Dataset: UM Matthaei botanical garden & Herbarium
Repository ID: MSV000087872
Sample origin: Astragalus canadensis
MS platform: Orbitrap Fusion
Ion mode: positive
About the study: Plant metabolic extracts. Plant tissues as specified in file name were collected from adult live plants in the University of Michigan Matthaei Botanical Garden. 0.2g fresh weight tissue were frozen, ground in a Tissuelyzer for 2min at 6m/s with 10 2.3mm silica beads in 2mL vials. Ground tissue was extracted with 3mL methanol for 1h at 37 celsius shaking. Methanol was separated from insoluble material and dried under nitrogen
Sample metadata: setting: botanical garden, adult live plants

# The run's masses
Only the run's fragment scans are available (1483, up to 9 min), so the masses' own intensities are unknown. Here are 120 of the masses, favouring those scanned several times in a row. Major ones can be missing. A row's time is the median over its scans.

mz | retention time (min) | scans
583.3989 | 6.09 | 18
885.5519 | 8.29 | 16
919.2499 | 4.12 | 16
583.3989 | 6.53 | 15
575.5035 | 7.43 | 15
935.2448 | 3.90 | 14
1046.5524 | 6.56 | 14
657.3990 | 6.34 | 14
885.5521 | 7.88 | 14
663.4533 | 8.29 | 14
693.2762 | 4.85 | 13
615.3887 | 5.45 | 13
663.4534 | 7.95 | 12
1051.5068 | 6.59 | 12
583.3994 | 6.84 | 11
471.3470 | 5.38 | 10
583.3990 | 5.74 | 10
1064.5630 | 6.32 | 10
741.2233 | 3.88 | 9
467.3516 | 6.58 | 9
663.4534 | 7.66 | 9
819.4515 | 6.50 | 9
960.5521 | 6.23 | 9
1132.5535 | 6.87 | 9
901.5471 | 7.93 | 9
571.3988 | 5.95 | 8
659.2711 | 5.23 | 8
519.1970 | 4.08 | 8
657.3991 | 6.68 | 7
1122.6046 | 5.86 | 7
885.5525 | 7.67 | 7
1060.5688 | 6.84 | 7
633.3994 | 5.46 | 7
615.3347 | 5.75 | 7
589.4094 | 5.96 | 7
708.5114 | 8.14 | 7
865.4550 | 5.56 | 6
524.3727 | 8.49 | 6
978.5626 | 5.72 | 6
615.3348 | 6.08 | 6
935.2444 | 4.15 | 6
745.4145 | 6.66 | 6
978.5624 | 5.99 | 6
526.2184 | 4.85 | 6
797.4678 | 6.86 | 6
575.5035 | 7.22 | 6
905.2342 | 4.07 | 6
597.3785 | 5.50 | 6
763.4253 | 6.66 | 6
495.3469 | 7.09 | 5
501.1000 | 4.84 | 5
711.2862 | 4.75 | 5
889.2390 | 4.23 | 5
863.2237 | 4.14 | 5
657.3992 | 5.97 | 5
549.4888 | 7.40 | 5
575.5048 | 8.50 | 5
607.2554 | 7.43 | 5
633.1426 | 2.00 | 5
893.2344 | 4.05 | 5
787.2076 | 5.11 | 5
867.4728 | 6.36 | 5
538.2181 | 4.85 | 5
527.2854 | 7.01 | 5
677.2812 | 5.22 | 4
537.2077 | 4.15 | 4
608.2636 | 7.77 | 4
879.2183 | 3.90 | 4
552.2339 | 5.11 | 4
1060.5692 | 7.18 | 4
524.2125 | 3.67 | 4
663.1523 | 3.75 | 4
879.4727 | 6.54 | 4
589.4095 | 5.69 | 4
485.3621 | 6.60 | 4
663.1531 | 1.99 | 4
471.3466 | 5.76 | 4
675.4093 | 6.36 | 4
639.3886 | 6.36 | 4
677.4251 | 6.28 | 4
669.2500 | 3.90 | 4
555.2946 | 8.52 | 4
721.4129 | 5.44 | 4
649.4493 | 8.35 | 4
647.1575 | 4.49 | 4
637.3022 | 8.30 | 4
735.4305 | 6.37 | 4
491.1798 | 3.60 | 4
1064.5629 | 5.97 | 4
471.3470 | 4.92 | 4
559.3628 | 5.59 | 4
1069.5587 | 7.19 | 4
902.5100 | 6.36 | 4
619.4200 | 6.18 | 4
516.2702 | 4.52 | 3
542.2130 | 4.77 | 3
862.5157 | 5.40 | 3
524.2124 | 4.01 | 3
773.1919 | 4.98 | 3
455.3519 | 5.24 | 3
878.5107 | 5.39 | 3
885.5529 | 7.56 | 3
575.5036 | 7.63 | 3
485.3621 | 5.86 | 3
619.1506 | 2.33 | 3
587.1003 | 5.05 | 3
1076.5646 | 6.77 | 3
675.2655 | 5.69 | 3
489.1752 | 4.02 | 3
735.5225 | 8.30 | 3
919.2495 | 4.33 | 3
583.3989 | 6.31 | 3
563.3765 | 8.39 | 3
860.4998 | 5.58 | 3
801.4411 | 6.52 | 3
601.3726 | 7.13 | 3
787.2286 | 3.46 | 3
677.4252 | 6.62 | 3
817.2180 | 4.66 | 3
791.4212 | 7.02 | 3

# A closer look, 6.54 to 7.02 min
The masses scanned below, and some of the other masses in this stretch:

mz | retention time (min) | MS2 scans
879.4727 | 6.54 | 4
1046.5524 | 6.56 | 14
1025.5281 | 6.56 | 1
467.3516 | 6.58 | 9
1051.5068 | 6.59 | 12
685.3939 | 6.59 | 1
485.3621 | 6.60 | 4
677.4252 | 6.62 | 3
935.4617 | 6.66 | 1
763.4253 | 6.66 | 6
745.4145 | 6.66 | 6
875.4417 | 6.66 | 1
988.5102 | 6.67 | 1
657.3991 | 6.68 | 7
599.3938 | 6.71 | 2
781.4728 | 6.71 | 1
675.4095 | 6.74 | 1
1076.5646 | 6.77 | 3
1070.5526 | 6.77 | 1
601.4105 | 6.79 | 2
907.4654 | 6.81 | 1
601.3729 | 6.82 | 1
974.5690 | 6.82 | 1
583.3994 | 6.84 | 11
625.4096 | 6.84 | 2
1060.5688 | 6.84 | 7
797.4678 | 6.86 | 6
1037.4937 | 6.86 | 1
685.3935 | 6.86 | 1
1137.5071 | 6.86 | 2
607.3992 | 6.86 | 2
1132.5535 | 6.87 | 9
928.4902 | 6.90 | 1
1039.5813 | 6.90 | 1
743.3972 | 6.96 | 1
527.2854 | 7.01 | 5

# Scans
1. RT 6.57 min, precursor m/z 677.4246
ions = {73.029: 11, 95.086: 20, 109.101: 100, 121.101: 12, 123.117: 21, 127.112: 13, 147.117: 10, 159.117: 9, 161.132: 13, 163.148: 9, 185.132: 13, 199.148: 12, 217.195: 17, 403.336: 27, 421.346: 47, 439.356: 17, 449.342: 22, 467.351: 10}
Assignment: Composition C38H61O10+; not identified further. (p = 0.99).
Peak assignments: 467.351 = C31H47O3+ | 449.342 = C31H45O2+ | 439.356 = C30H47O2+ | 421.346 = C30H45O+ | 403.336 = C30H43+ | 217.195 = C16H25+ | 199.148 = C15H19+ | 185.132 = C14H17+ | 163.148 = C12H19+ | 161.132 = C12H17+ | 159.117 = C12H15+ | 147.117 = C11H15+ | 127.112 = C8H15O+ | 121.101 = C9H13+ | 109.101 = C8H13+ | 95.086 = C7H11+ | 73.029 = C3H5O2+

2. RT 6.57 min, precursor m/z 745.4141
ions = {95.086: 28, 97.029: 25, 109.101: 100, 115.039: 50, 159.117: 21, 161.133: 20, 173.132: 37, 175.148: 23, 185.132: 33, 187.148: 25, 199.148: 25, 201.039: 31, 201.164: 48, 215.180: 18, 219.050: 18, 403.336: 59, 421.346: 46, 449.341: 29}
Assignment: Tentative composition C39H62NaO12+. This ion alone may not settle the call. (p = 0.80).
Peak assignments: 219.050 = C8H11O7+ | 215.180 = C16H23+ | 201.164 = C15H21+ | 201.039 = C8H9O6+ | 199.148 = C15H19+ | 187.148 = C14H19+ | 185.132 = C14H17+ | 175.148 = C13H19+ | 173.132 = C13H17+ | 161.133 = C12H17+ | 159.117 = C12H15+ | 115.039 = C5H7O3+ | 109.101 = C8H13+ | 97.029 = C5H5O2+ | 95.086 = C7H11+

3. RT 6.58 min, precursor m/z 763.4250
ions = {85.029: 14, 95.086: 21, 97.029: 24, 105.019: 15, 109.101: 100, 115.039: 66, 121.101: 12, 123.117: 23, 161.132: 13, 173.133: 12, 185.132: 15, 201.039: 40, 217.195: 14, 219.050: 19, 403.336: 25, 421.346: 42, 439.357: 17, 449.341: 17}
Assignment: Tentative composition C41H63O13+. (p = 0.79).
Peak assignments: 449.341 = C31H45O2+ | 439.357 = C30H47O2+ | 421.346 = C30H45O+ | 403.336 = C30H43+ | 219.050 = C8H11O7+ | 217.195 = C16H25+ | 201.039 = C8H9O6+ | 185.132 = C14H17+ | 173.133 = C13H17+ | 161.132 = C12H17+ | 121.101 = C9H13+ | 115.039 = C5H7O3+ | 109.101 = C8H13+ | 105.019 = C3H5O4+ | 97.029 = C5H5O2+ | 95.086 = C7H11+ | 85.029 = C4H5O2+

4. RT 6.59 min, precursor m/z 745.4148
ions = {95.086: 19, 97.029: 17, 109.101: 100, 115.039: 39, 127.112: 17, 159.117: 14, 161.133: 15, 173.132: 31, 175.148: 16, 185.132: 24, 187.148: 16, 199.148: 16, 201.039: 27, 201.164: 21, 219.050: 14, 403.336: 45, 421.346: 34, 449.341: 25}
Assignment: Tentative composition C41H61O12+. This ion alone may not settle the call. (p = 0.77).
Peak assignments: 449.341 = C31H45O2+ | 421.346 = C30H45O+ | 403.336 = C30H43+ | 219.050 = C8H11O7+ | 201.164 = C15H21+ | 201.039 = C8H9O6+ | 199.148 = C15H19+ | 187.148 = C14H19+ | 185.132 = C14H17+ | 175.148 = C13H19+ | 173.132 = C13H17+ | 161.133 = C12H17+ | 159.117 = C12H15+ | 127.112 = C8H15O+ | 115.039 = C5H7O3+ | 109.101 = C8H13+ | 97.029 = C5H5O2+ | 95.086 = C7H11+

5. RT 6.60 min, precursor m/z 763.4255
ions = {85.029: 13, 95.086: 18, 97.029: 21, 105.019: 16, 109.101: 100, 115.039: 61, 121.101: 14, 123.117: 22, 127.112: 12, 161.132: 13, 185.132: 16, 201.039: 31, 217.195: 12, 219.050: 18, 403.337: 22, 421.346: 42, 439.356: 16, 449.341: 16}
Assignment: Tentative composition C41H63O13+. (p = 0.79).
Peak assignments: 449.341 = C31H45O2+ | 439.356 = C30H47O2+ | 421.346 = C30H45O+ | 403.337 = C30H43+ | 219.050 = C8H11O7+ | 217.195 = C16H25+ | 201.039 = C8H9O6+ | 185.132 = C14H17+ | 161.132 = C12H17+ | 127.112 = C8H15O+ | 121.101 = C9H13+ | 115.039 = C5H7O3+ | 109.101 = C8H13+ | 105.019 = C3H5O4+ | 97.029 = C5H5O2+ | 95.086 = C7H11+ | 85.029 = C4H5O2+

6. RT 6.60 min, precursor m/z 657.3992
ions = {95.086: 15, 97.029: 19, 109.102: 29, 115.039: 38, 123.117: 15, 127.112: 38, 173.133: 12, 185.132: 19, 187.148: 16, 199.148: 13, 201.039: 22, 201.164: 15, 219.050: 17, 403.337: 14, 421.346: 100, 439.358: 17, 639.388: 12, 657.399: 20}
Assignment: Tentative composition C38H57O9+. (p = 0.82).
Peak assignments: 657.399 = C38H57O9+ (precursor) | 639.388 = C38H55O8+ (H2O lost) | 439.358 = C30H47O2+ | 421.346 = C30H45O+ | 403.337 = C30H43+ | 219.050 = C8H11O7+ | 201.164 = C15H21+ | 201.039 = C8H9O6+ | 199.148 = C15H19+ | 187.148 = C14H19+ | 185.132 = C14H17+ | 173.133 = C13H17+ | 127.112 = C8H15O+ | 115.039 = C5H7O3+ | 109.102 = C8H13+ | 97.029 = C5H5O2+ | 95.086 = C7H11+

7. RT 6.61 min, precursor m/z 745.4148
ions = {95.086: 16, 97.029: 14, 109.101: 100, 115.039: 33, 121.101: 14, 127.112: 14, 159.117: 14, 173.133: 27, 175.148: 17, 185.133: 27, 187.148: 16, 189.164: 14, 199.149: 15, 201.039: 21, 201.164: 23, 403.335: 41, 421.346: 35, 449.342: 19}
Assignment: Tentative composition C41H61O12+. This ion alone may not settle the call. (p = 0.76).
Peak assignments: 449.342 = C31H45O2+ | 421.346 = C30H45O+ | 403.335 = C30H43+ | 201.164 = C15H21+ | 201.039 = C8H9O6+ | 199.149 = C15H19+ | 189.164 = C14H21+ | 187.148 = C14H19+ | 185.133 = C14H17+ | 175.148 = C13H19+ | 173.133 = C13H17+ | 159.117 = C12H15+ | 127.112 = C8H15O+ | 121.101 = C9H13+ | 115.039 = C5H7O3+ | 109.101 = C8H13+ | 97.029 = C5H5O2+ | 95.086 = C7H11+

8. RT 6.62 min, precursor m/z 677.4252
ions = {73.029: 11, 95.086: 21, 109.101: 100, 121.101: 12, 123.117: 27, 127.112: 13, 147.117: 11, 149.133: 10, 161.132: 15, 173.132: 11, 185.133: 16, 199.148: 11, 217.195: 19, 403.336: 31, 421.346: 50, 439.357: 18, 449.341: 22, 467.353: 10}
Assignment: Composition C38H61O10+; not identified further. (p = 0.99).
Peak assignments: 467.353 = C31H47O3+ | 449.341 = C31H45O2+ | 439.357 = C30H47O2+ | 421.346 = C30H45O+ | 403.336 = C30H43+ | 217.195 = C16H25+ | 199.148 = C15H19+ | 185.133 = C14H17+ | 173.132 = C13H17+ | 161.132 = C12H17+ | 149.133 = C11H17+ | 147.117 = C11H15+ | 127.112 = C8H15O+ | 121.101 = C9H13+ | 109.101 = C8H13+ | 95.086 = C7H11+ | 73.029 = C3H5O2+

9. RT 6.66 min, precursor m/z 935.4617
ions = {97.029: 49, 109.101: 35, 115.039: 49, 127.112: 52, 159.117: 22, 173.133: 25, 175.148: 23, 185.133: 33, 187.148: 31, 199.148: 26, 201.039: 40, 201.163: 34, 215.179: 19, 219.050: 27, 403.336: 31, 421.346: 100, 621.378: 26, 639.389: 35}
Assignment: Composition C46H72NaO18+; not identified further. This ion alone may not settle the call. (p = 0.91).
Peak assignments: 219.050 = C8H11O7+ | 215.179 = C16H23+ | 201.163 = C15H21+ | 201.039 = C8H9O6+ | 199.148 = C15H19+ | 187.148 = C14H19+ | 185.133 = C14H17+ | 175.148 = C13H19+ | 173.133 = C13H17+ | 159.117 = C12H15+ | 127.112 = C8H15O+ | 115.039 = C5H7O3+ | 109.101 = C8H13+ | 97.029 = C5H5O2+

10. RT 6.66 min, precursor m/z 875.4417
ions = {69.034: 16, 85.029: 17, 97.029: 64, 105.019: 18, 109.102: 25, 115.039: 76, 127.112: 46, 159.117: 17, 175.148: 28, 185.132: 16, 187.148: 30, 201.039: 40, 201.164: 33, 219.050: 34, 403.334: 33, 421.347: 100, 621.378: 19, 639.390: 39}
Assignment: Tentative composition C44H68NaO16+. A better scan would help confirm this. (p = 0.87).
Peak assignments: 219.050 = C8H11O7+ | 201.164 = C15H21+ | 201.039 = C8H9O6+ | 187.148 = C14H19+ | 185.132 = C14H17+ | 175.148 = C13H19+ | 159.117 = C12H15+ | 127.112 = C8H15O+ | 115.039 = C5H7O3+ | 109.102 = C8H13+ | 105.019 = C3H5O4+ | 97.029 = C5H5O2+ | 85.029 = C4H5O2+ | 69.034 = C4H5O+
Candidates for C44H68O16 [M+Na]+, with the chance of each: 0.16 Rivaloside A, CC(=O)OC1CC2(C)C(CCC3(C)C2CC=C2C4C(=O)C(C)(C)CCC4(C(=O)OC4OC(COC5OC(CO)C(O)C(O)C5O)C(O)C(O)C4O)CCC23C)C(C)(C)C1O | 0.84 not listed

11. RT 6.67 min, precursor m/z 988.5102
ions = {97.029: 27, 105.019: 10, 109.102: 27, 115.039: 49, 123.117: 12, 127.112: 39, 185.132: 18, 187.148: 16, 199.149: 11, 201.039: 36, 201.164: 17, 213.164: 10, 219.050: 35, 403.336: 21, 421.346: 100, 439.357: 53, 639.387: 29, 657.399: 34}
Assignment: Composition C48H78NO20+; not identified further. (p = 0.95). Likely class: Steroids and steroid derivatives.
Peak assignments: 657.399 = C38H57O9+ | 439.357 = C30H47O2+ | 421.346 = C30H45O+ | 403.336 = C30H43+ | 219.050 = C8H11O7+ | 213.164 = C16H21+ | 201.164 = C15H21+ | 201.039 = C8H9O6+ | 199.149 = C15H19+ | 187.148 = C14H19+ | 185.132 = C14H17+ | 127.112 = C8H15O+ | 115.039 = C5H7O3+ | 109.102 = C8H13+ | 105.019 = C3H5O4+ | 97.029 = C5H5O2+

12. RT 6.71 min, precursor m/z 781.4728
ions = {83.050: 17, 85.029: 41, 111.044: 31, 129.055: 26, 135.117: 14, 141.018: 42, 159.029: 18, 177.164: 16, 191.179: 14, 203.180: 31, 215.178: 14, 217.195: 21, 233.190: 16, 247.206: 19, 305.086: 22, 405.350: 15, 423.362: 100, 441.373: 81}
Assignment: C42H69O13+; most likely C42H68O13 as [M+H]+. No structure assigned. (p = 0.98). Likely class: Prenol lipids.
Peak assignments: 441.373 = C30H49O2+ | 423.362 = C30H47O+ | 305.086 = C12H17O9+ | 247.206 = C17H27O+ | 233.190 = C16H25O+ | 217.195 = C16H25+ | 203.180 = C15H23+ | 191.179 = C14H23+ | 177.164 = C13H21+ | 159.029 = C6H7O5+ | 141.018 = C6H5O4+ | 135.117 = C10H15+ | 129.055 = C6H9O3+ | 111.044 = C6H7O2+ | 85.029 = C4H5O2+ | 83.050 = C5H7O+

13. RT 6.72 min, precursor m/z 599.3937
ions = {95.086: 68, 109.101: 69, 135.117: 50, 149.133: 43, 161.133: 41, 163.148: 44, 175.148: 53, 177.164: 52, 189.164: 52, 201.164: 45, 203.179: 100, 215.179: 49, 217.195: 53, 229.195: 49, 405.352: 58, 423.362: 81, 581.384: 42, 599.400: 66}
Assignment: Level 2: C36H54O7 | [M+H]+ | CC1(C)C(OC(C)=O)CCC2(C)C3=C(CC(=O)C21)CC1(C)CC2C(C)(CCC(OC(C)=O)C2(C)COC(C)=O)CC1CC3 The isomer CC(=O)OCC1(C)C(OC(C)=O)CCC2(C)CC3CCC4C(=CC(=O)C5C(C)(C)C(OC(C)=O)CCC45C)CC3(C)CC21 fits about as well.
Peak assignments: 599.400 = C36H55O7+ (precursor) | 581.384 = C36H53O6+ (H2O lost) | 423.362 = C30H47O+ (C6H8O6 lost) | 405.352 = C30H45+ (C6H10O7 lost) | 229.195 = C17H25+ | 217.195 = C16H25+ | 215.179 = C16H23+ | 203.179 = C15H23+ | 201.164 = C15H21+ | 189.164 = C14H21+ | 177.164 = C13H21+ | 175.148 = C13H19+ | 163.148 = C12H19+ | 161.133 = C12H17+ | 149.133 = C11H17+ | 135.117 = C10H15+ | 109.101 = C8H13+ | 95.086 = C7H11+

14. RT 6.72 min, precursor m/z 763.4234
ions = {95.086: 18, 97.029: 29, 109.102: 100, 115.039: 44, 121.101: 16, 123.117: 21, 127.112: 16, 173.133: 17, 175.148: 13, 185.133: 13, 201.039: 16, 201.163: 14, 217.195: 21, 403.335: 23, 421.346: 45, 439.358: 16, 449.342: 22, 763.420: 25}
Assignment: Tentative composition C41H63O13+. (p = 0.79).
Peak assignments: 763.420 = C41H63O13+ (precursor) | 449.342 = C31H45O2+ | 439.358 = C30H47O2+ | 421.346 = C30H45O+ | 217.195 = C16H25+ | 201.163 = C15H21+ | 201.039 = C8H9O6+ | 185.133 = C14H17+ | 175.148 = C13H19+ | 173.133 = C13H17+ | 127.112 = C8H15O+ | 121.101 = C9H13+ | 115.039 = C5H7O3+ | 109.102 = C8H13+ | 97.029 = C5H5O2+ | 95.086 = C7H11+

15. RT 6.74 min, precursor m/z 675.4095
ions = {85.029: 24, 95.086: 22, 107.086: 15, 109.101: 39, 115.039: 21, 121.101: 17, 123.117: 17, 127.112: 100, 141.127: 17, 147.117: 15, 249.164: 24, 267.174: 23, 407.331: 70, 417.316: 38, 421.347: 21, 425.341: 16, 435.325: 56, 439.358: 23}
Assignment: Tentative composition C38H59O10+. (p = 0.79).
Peak assignments: 439.358 = C30H47O2+ | 435.325 = C30H43O2+ | 425.341 = C29H45O2+ | 421.347 = C30H45O+ | 417.316 = C30H41O+ | 407.331 = C29H43O+ | 267.174 = C19H23O+ | 249.164 = C19H21+ | 147.117 = C11H15+ | 141.127 = C9H17O+ | 127.112 = C8H15O+ | 121.101 = C9H13+ | 115.039 = C5H7O3+ | 109.101 = C8H13+ | 107.086 = C8H11+ | 95.086 = C7H11+ | 85.029 = C4H5O2+

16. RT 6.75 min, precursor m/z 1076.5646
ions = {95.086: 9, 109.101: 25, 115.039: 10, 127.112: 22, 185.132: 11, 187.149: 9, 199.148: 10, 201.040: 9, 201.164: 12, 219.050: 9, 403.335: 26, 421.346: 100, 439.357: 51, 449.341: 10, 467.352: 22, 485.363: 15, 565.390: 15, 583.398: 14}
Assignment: C52H86NO22+; most likely C52H82O22 as [M+NH4]+. No structure assigned. (p = 0.98). Likely class: Steroids and steroid derivatives.
Peak assignments: 485.363 = C31H49O4+ | 467.352 = C31H47O3+ | 449.341 = C31H45O2+ | 439.357 = C30H47O2+ | 421.346 = C30H45O+ | 403.335 = C30H43+ | 219.050 = C8H11O7+ | 201.164 = C15H21+ | 201.040 = C8H9O6+ | 199.148 = C15H19+ | 187.149 = C14H19+ | 185.132 = C14H17+ | 127.112 = C8H15O+ | 115.039 = C5H7O3+ | 109.101 = C8H13+ | 95.086 = C7H11+

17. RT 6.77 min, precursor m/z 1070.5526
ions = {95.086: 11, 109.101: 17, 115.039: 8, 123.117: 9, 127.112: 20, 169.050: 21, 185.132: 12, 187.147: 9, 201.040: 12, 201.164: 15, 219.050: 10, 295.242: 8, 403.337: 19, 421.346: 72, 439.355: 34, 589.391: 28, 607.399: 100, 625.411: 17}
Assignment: Tentative composition C53H84NO21+. (p = 0.60).
Peak assignments: 625.411 = C38H57O7+ | 607.399 = C38H55O6+ | 589.391 = C38H53O5+ | 421.346 = C30H45O+ | 403.337 = C30H43+ | 295.242 = C22H31+ | 219.050 = C8H11O7+ | 201.164 = C15H21+ | 201.040 = C8H9O6+ | 185.132 = C14H17+ | 169.050 = C8H9O4+ | 127.112 = C8H15O+ | 115.039 = C5H7O3+ | 109.101 = C8H13+ | 95.086 = C7H11+

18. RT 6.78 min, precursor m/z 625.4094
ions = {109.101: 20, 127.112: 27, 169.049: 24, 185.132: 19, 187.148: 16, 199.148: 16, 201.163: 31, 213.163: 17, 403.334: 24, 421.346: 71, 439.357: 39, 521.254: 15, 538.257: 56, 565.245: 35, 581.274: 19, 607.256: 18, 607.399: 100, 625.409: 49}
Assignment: Composition C38H57O7+; not identified further. (p = 0.94).
Peak assignments: 625.409 = C38H57O7+ (precursor) | 607.399 = C38H55O6+ (H2O lost) | 439.357 = C30H47O2+ (C8H10O5 lost) | 421.346 = C30H45O+ | 201.163 = C15H21+ | 199.148 = C15H19+ | 187.148 = C14H19+ | 185.132 = C14H17+ | 169.049 = C8H9O4+ | 127.112 = C8H15O+ | 109.101 = C8H13+

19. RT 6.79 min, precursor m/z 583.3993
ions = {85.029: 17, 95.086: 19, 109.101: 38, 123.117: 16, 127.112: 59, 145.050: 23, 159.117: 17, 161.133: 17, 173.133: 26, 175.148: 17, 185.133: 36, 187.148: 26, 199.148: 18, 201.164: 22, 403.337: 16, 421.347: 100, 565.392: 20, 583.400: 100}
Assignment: Composition C36H55O6+; not identified further. (p = 0.98).
Peak assignments: 583.400 = C36H55O6+ (precursor) | 565.392 = C36H53O5+ (H2O lost) | 421.347 = C30H45O+ (C6H10O5 lost) | 403.337 = C30H43+ (C6H12O6 lost) | 201.164 = C15H21+ | 199.148 = C15H19+ | 187.148 = C14H19+ | 185.133 = C14H17+ | 175.148 = C13H19+ | 173.133 = C13H17+ | 161.133 = C12H17+ | 159.117 = C12H15+ | 145.050 = C6H9O4+ | 127.112 = C8H15O+ | 109.101 = C8H13+ | 95.086 = C7H11+ | 85.029 = C4H5O2+

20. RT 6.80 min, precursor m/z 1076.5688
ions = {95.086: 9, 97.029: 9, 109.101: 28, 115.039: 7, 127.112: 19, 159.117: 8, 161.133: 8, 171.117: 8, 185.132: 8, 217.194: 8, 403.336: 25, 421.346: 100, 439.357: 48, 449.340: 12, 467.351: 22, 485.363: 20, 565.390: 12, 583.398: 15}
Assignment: C52H86NO22+; most likely C52H82O22 as [M+NH4]+. No structure assigned. (p = 0.98). Likely class: Steroids and steroid derivatives.
Peak assignments: 485.363 = C31H49O4+ | 467.351 = C31H47O3+ | 439.357 = C30H47O2+ | 421.346 = C30H45O+ | 403.336 = C30H43+ | 185.132 = C14H17+ | 171.117 = C13H15+ | 161.133 = C12H17+ | 159.117 = C12H15+ | 127.112 = C8H15O+ | 115.039 = C5H7O3+ | 109.101 = C8H13+ | 97.029 = C5H5O2+ | 95.086 = C7H11+

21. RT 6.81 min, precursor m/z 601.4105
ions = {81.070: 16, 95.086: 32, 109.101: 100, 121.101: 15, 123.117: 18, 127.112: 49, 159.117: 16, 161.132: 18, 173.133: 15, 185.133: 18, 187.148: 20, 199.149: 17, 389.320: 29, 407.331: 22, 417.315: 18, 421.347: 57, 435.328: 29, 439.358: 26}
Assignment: Composition C36H57O7+; not identified further. (p = 1.00).
Peak assignments: 439.358 = C30H47O2+ (C6H10O5 lost) | 435.328 = C30H43O2+ (C6H14O5 lost) | 421.347 = C30H45O+ (C6H12O6 lost) | 407.331 = C29H43O+ (C7H14O6 lost) | 389.320 = C29H41+ | 199.149 = C15H19+ | 187.148 = C14H19+ | 185.133 = C14H17+ | 173.133 = C13H17+ | 161.132 = C12H17+ | 159.117 = C12H15+ | 127.112 = C8H15O+ | 121.101 = C9H13+ | 109.101 = C8H13+ | 95.086 = C7H11+ | 81.070 = C6H9+

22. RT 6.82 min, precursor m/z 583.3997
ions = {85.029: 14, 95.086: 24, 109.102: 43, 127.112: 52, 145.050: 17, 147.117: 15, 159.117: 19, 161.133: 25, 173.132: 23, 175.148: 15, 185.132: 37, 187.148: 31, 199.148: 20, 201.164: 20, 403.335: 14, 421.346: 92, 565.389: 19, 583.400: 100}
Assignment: Composition C36H55O6+; not identified further. (p = 0.98).
Peak assignments: 583.400 = C36H55O6+ (precursor) | 565.389 = C36H53O5+ (H2O lost) | 421.346 = C30H45O+ (C6H10O5 lost) | 403.335 = C30H43+ (C6H12O6 lost) | 201.164 = C15H21+ | 199.148 = C15H19+ | 187.148 = C14H19+ | 185.132 = C14H17+ | 175.148 = C13H19+ | 173.132 = C13H17+ | 161.133 = C12H17+ | 159.117 = C12H15+ | 147.117 = C11H15+ | 145.050 = C6H9O4+ | 127.112 = C8H15O+ | 109.102 = C8H13+ | 95.086 = C7H11+ | 85.029 = C4H5O2+

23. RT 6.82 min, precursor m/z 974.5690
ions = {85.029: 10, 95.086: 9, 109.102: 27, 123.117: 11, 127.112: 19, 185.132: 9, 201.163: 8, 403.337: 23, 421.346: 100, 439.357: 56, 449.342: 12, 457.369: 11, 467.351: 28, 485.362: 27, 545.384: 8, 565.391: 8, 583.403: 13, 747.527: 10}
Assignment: C49H84NO18+; most likely C49H80O18 as [M+NH4]+. No structure assigned. (p = 0.92).
Peak assignments: 747.527 = C40H75O12+ | 583.403 = C36H55O6+ | 545.384 = C33H53O6+ | 485.362 = C31H49O4+ | 467.351 = C31H47O3+ | 457.369 = C30H49O3+ | 449.342 = C31H45O2+ | 439.357 = C30H47O2+ | 421.346 = C30H45O+ | 403.337 = C30H43+ | 185.132 = C14H17+ | 127.112 = C8H15O+ | 109.102 = C8H13+ | 95.086 = C7H11+ | 85.029 = C4H5O2+

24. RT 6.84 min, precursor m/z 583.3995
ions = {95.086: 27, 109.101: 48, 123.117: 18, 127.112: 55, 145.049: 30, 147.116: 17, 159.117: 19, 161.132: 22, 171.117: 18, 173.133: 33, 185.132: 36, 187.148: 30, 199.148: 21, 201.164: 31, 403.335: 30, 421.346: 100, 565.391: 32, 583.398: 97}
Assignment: Composition C36H55O6+; not identified further. (p = 0.98).
Peak assignments: 583.398 = C36H55O6+ (precursor) | 565.391 = C36H53O5+ (H2O lost) | 421.346 = C30H45O+ (C6H10O5 lost) | 403.335 = C30H43+ (C6H12O6 lost) | 201.164 = C15H21+ | 199.148 = C15H19+ | 187.148 = C14H19+ | 185.132 = C14H17+ | 173.133 = C13H17+ | 171.117 = C13H15+ | 161.132 = C12H17+ | 159.117 = C12H15+ | 147.116 = C11H15+ | 145.049 = C6H9O4+ | 127.112 = C8H15O+ | 109.101 = C8H13+ | 95.086 = C7H11+

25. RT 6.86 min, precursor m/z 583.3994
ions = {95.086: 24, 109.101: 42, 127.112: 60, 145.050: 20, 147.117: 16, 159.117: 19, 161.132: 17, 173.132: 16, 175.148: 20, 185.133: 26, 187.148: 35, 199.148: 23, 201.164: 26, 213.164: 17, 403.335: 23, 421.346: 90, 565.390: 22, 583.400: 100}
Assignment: Composition C36H55O6+; not identified further. (p = 0.98).
Peak assignments: 583.400 = C36H55O6+ (precursor) | 565.390 = C36H53O5+ (H2O lost) | 421.346 = C30H45O+ (C6H10O5 lost) | 403.335 = C30H43+ (C6H12O6 lost) | 213.164 = C16H21+ | 201.164 = C15H21+ | 199.148 = C15H19+ | 187.148 = C14H19+ | 185.133 = C14H17+ | 175.148 = C13H19+ | 173.132 = C13H17+ | 161.132 = C12H17+ | 159.117 = C12H15+ | 147.117 = C11H15+ | 145.050 = C6H9O4+ | 127.112 = C8H15O+ | 109.101 = C8H13+ | 95.086 = C7H11+

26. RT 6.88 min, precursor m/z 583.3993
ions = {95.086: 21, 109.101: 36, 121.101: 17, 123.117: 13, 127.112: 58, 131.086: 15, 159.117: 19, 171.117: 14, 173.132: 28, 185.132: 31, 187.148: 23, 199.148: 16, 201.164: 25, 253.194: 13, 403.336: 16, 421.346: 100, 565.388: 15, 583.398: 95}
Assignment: Composition C36H55O6+; not identified further. (p = 0.98).
Peak assignments: 583.398 = C36H55O6+ (precursor) | 565.388 = C36H53O5+ (H2O lost) | 421.346 = C30H45O+ (C6H10O5 lost) | 403.336 = C30H43+ (C6H12O6 lost) | 253.194 = C19H25+ | 201.164 = C15H21+ | 199.148 = C15H19+ | 187.148 = C14H19+ | 185.132 = C14H17+ | 173.132 = C13H17+ | 171.117 = C13H15+ | 159.117 = C12H15+ | 131.086 = C10H11+ | 127.112 = C8H15O+ | 121.101 = C9H13+ | 109.101 = C8H13+ | 95.086 = C7H11+

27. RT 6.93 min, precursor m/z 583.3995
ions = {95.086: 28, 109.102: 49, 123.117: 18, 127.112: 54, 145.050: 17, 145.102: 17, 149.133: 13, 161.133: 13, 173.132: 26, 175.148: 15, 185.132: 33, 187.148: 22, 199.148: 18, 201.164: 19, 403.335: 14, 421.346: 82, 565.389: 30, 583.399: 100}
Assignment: Composition C36H55O6+; not identified further. (p = 0.98).
Peak assignments: 583.399 = C36H55O6+ (precursor) | 565.389 = C36H53O5+ (H2O lost) | 421.346 = C30H45O+ (C6H10O5 lost) | 403.335 = C30H43+ (C6H12O6 lost) | 201.164 = C15H21+ | 199.148 = C15H19+ | 187.148 = C14H19+ | 175.148 = C13H19+ | 173.132 = C13H17+ | 161.133 = C12H17+ | 149.133 = C11H17+ | 145.102 = C11H13+ | 145.050 = C6H9O4+ | 127.112 = C8H15O+ | 109.102 = C8H13+ | 95.086 = C7H11+

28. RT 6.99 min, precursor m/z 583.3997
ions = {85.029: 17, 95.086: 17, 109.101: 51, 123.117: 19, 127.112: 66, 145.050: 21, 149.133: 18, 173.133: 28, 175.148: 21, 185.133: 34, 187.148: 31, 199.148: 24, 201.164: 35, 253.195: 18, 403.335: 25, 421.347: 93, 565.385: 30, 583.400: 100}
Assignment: Composition C36H55O6+; not identified further. (p = 0.98).
Peak assignments: 583.400 = C36H55O6+ (precursor) | 421.347 = C30H45O+ (C6H10O5 lost) | 403.335 = C30H43+ (C6H12O6 lost) | 253.195 = C19H25+ | 201.164 = C15H21+ | 199.148 = C15H19+ | 187.148 = C14H19+ | 185.133 = C14H17+ | 175.148 = C13H19+ | 173.133 = C13H17+ | 149.133 = C11H17+ | 145.050 = C6H9O4+ | 127.112 = C8H15O+ | 109.101 = C8H13+ | 95.086 = C7H11+ | 85.029 = C4H5O2+

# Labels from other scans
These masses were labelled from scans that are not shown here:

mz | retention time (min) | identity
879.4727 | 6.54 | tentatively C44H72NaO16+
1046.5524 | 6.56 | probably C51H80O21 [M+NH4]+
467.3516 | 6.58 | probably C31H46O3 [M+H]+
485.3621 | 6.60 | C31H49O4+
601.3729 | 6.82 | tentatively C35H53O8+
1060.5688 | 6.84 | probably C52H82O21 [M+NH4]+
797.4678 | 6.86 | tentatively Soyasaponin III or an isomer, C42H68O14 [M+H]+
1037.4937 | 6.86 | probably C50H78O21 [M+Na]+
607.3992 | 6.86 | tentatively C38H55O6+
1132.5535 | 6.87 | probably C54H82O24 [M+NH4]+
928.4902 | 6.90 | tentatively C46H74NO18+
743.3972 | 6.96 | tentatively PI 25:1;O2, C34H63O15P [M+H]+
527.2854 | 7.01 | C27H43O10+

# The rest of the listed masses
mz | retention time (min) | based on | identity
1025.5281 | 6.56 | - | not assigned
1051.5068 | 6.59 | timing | probably [M+Na]+ of the molecule that gives 1046.5524 (C51H80O21)
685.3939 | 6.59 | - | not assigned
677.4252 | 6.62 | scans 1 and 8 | C38H61O10+
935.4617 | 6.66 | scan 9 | probably C46H72NaO18+
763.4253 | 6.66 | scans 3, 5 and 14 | tentatively C41H63O13+
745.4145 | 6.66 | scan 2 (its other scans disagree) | tentatively C39H62NaO12+
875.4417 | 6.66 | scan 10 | tentatively C44H68NaO16+
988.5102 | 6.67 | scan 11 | C48H78NO20+
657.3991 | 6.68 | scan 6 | tentatively C38H57O9+
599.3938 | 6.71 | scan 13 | putatively CC(=O)OCC1(C)C(OC(C)=O)CCC2(C)CC3CCC4=C(CC(=O)C5C4(C)CCC(OC(C)=O)C5(C)C)CC3(C)CC21 or an isomer, C36H54O7 [M+H]+
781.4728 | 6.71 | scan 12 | probably C42H68O13 [M+H]+
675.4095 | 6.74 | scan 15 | tentatively C38H59O10+
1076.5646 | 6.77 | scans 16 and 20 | probably C52H82O22 [M+NH4]+
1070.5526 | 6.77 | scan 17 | tentatively C53H84NO21+
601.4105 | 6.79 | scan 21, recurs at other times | C36H57O7+ (perhaps background, or a peak's tail)
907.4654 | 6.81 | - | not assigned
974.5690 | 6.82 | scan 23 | probably C49H80O18 [M+NH4]+
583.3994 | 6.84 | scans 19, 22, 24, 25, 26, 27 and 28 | C36H55O6+
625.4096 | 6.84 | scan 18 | C38H57O7+
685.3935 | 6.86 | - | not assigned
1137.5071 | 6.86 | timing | probably [M+Na]+ of the molecule that gives 1132.5535 (C54H82O24)
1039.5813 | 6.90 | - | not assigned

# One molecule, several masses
- At 6.56 min, 2 masses probably come from one molecule, C51H80O21: 1046.5524 [M+NH4]+ and 1051.5068 [M+Na]+.
- At 6.87 min, 2 masses probably come from one molecule, C54H82O24: 1132.5535 [M+NH4]+ and 1137.5071 [M+Na]+.